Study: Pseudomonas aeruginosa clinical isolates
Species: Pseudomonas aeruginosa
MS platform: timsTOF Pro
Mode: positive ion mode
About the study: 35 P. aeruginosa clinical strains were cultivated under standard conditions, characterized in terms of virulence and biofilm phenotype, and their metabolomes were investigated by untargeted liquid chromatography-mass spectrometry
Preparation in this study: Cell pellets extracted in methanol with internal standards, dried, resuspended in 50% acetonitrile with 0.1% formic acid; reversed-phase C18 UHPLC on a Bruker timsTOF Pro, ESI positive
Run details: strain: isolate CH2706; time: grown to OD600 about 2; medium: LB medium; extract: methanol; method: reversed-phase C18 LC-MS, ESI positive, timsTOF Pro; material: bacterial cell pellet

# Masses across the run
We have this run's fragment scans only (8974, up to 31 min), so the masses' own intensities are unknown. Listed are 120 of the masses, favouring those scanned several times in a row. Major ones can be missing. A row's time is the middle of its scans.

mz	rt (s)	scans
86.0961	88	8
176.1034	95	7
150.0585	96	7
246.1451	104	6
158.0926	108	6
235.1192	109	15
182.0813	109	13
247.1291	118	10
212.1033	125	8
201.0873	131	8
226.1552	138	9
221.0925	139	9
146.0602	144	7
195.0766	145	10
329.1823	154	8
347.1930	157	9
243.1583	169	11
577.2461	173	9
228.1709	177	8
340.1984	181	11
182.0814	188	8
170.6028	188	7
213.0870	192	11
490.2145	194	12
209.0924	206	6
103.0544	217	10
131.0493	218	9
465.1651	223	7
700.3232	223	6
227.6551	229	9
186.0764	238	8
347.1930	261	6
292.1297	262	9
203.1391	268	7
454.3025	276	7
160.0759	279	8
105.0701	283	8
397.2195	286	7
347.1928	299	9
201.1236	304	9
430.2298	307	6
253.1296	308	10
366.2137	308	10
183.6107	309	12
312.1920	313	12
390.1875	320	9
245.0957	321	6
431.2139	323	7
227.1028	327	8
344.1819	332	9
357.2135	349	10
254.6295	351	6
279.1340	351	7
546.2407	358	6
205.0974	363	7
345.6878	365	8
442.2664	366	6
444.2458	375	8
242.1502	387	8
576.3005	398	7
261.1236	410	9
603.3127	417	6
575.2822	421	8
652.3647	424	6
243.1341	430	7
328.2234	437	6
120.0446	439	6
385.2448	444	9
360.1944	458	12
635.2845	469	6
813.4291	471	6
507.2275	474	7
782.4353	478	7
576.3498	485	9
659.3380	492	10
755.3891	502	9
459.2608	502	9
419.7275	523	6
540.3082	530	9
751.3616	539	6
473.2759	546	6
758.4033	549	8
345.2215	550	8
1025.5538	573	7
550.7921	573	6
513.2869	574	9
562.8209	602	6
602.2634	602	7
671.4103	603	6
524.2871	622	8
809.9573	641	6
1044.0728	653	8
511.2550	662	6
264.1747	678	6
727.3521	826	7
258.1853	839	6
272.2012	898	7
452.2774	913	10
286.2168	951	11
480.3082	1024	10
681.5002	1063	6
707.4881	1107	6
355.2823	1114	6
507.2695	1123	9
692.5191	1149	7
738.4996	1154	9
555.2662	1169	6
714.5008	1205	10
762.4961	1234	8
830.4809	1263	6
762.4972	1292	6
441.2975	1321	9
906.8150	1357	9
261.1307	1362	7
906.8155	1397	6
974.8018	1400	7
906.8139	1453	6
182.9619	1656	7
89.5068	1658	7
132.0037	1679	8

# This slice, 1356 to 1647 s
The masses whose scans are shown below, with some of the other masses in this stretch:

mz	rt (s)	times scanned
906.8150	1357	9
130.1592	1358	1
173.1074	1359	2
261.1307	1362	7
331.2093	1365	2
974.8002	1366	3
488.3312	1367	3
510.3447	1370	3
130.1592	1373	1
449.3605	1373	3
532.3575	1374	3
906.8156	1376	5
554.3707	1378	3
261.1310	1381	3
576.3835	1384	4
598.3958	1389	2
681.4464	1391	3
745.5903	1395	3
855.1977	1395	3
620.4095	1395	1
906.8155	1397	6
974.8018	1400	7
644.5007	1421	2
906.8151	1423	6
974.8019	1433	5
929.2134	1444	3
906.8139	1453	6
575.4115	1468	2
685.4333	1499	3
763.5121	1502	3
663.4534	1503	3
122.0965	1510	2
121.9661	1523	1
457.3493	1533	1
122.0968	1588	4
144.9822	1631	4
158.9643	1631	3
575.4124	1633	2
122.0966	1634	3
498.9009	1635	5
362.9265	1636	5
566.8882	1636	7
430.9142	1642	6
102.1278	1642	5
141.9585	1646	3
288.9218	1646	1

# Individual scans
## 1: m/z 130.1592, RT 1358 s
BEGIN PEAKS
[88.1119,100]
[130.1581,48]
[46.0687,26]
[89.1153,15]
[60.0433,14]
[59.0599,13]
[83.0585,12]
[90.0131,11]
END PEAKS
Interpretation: Composition C8H20N+; not identified further. Estimated probability 0.99. Likely class: Organonitrogen compounds.
Peak assignments: 88.1119: C5H14N+ | 130.1581: C8H20N+ (precursor)

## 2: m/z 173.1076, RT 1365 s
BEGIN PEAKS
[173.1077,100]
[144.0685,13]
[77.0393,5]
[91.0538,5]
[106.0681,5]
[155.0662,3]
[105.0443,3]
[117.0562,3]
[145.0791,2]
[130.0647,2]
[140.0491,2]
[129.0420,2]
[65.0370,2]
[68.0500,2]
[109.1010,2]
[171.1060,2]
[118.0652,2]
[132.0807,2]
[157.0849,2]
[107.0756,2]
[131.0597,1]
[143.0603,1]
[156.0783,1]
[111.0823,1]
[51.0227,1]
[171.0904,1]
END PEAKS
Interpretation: Composition C11H13N2+; not identified further. Estimated probability 0.99. Likely class: Diazanaphthalenes.
Peak assignments: 51.0227: C4H3+ | 68.0500: C4H6N+ | 77.0393: C6H5+ | 91.0538: C7H7+ | 105.0443: C6H5N2+ | 118.0652: C8H8N+ | 130.0647: C9H8N+ | 131.0597: C8H7N2+ | 132.0807: C9H10N+ | 143.0603: C9H7N2+ | 144.0685: C9H8N2+•

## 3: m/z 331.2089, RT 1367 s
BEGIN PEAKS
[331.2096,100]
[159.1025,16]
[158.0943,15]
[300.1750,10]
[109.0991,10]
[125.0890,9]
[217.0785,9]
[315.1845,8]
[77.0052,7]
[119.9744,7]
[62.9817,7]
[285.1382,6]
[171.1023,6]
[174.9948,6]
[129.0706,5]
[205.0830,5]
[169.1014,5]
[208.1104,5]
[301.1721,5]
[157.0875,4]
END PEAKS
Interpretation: By mass alone: 169.1014 C13H13+, 129.0706 C10H9+.

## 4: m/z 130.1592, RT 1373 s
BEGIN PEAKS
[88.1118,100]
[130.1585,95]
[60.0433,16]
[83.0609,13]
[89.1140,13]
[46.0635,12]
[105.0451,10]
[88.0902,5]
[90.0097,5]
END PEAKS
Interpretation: Composition C8H20N+; not identified further. Estimated probability 0.99. Likely class: Organonitrogen compounds.
Peak assignments: 88.1118: C5H14N+ | 130.1585: C8H20N+ (precursor)

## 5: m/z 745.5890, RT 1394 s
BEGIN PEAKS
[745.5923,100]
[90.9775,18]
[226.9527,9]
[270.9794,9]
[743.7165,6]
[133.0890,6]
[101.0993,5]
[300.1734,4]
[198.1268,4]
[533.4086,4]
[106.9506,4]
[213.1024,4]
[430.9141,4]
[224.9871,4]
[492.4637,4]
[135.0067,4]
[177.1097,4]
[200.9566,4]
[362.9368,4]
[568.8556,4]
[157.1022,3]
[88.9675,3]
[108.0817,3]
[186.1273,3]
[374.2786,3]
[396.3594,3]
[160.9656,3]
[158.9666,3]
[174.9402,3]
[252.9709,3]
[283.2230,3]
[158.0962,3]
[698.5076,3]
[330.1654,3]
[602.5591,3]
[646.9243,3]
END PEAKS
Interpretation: By mass alone: 158.0962 C11H12N+.

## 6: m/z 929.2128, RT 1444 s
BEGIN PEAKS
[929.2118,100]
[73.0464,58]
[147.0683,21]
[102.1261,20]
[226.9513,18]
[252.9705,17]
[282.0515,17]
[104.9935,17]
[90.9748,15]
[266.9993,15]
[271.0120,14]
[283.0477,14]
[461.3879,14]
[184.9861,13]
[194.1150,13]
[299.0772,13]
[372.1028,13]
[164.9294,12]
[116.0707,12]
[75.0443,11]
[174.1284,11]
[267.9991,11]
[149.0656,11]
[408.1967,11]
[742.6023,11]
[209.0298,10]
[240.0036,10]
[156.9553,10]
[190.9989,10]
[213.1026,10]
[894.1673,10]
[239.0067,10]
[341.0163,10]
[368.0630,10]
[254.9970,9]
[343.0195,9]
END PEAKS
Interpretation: By mass alone: 174.1284 C12H16N+, 116.0707 C5H10NO2+, 75.0443 C3H7O2+.

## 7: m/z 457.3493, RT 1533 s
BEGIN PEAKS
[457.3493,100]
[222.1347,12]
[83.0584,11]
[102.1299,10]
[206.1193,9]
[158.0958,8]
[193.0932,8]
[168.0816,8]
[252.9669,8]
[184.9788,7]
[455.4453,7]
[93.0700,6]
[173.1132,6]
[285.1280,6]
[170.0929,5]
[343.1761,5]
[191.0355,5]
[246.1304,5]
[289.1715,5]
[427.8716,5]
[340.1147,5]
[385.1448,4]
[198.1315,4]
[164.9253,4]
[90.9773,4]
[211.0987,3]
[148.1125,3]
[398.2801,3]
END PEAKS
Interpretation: By mass alone: 170.0929 C7H12N3O2+, 168.0816 C12H10N+, 148.1125 C10H14N+, 93.0700 C7H9+.

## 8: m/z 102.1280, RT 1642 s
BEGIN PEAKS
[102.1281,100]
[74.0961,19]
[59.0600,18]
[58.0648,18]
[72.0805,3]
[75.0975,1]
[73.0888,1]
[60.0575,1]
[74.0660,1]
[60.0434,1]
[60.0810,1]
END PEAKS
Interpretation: Likely Triethylamine, CCN(CC)CC (C6H15N, [M+H]+). Estimated probability 0.73. Likely class: Organonitrogen compounds.
Ranked candidates for C6H15N [M+H]+: 73% Triethylamine, CCN(CC)CC | 27% not listed
Peak assignments: 58.0648: C3H8N+ | 72.0805: C4H10N+ | 74.0961: C4H12N+ | 102.1281: C6H16N+ (precursor)

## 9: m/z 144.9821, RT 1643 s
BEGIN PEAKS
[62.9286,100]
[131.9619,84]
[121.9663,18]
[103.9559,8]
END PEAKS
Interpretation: Reads as inorganic or metal-containing ion. Estimated probability 0.80.

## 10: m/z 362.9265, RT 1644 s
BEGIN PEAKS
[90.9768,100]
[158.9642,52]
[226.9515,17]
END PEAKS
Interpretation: Reads as salt cluster ion. Estimated probability 0.94.

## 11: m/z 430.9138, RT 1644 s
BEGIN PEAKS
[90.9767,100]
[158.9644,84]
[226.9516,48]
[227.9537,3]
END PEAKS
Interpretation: Reads as salt cluster ion. Estimated probability 0.84.

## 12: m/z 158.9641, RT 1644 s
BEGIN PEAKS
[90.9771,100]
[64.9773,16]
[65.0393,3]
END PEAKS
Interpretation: Reads as salt cluster ion. Estimated probability 0.65.

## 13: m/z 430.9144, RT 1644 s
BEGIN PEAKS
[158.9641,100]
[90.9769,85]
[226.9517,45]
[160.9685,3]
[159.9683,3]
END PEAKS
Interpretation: Reads as salt cluster ion. Estimated probability 0.84.

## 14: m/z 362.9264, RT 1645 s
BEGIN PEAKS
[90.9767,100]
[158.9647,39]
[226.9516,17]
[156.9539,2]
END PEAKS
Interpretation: Reads as salt cluster ion. Estimated probability 0.80.

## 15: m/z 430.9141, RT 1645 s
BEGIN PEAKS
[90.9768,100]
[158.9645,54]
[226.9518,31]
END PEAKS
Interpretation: Reads as salt cluster ion. Estimated probability 0.84.

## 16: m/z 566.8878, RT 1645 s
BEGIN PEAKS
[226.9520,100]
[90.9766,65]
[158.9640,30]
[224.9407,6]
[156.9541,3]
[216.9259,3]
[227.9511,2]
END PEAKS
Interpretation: Reads as salt cluster ion. Estimated probability 0.80.

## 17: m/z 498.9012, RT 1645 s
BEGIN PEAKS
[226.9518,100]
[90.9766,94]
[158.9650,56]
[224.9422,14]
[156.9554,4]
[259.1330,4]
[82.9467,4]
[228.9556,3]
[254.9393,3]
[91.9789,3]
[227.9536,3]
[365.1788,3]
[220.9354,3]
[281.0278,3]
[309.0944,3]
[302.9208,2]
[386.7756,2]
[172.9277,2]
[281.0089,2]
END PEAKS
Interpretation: Reads as salt cluster ion. Estimated probability 0.96.

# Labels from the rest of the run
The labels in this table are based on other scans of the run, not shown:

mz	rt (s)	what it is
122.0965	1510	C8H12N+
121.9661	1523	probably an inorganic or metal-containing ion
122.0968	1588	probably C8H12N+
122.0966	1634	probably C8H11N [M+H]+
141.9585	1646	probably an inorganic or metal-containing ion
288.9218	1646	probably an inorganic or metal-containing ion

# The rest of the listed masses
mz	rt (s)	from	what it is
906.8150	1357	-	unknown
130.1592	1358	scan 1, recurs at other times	C8H20N+ (perhaps background, or a peak's tail)
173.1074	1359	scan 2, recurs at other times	C11H13N2+ (perhaps background, or a peak's tail)
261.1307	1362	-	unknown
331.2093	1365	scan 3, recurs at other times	unknown (perhaps background, or a peak's tail)
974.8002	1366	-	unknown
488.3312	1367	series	probably an ethoxylated polymer, in a series with steps of C2H4O
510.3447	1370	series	probably an ethoxylated polymer, in a series with steps of C2H4O
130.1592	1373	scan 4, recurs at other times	C8H20N+ (perhaps background, or a peak's tail)
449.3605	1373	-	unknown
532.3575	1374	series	probably an ethoxylated polymer, in a series with steps of C2H4O
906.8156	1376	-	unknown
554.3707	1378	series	probably an ethoxylated polymer, in a series with steps of C2H4O
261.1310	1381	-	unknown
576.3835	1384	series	probably an ethoxylated polymer, in a series with steps of C2H4O
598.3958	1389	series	probably an ethoxylated polymer, in a series with steps of C2H4O
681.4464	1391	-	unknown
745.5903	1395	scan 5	unknown
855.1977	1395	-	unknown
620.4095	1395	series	probably an ethoxylated polymer, in a series with steps of C2H4O
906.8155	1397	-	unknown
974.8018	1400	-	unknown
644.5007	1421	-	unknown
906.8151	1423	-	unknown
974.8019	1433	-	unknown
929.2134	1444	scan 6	unknown
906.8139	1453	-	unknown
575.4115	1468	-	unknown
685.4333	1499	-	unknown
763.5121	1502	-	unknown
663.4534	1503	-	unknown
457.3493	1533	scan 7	unknown
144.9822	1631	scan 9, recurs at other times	probably an inorganic or metal-containing ion (perhaps background, or a peak's tail)
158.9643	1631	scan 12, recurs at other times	probably a salt cluster ion (perhaps background, or a peak's tail)
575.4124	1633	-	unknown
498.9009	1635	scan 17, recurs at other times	probably a salt cluster ion (perhaps background, or a peak's tail)
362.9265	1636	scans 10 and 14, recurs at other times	probably a salt cluster ion (perhaps background, or a peak's tail)
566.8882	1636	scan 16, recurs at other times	probably a salt cluster ion (perhaps background, or a peak's tail)
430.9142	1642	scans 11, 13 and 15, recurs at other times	probably a salt cluster ion (perhaps background, or a peak's tail)
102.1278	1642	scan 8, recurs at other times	likely Triethylamine, C6H15N [M+H]+, usually a lab contaminant (perhaps background, or a peak's tail)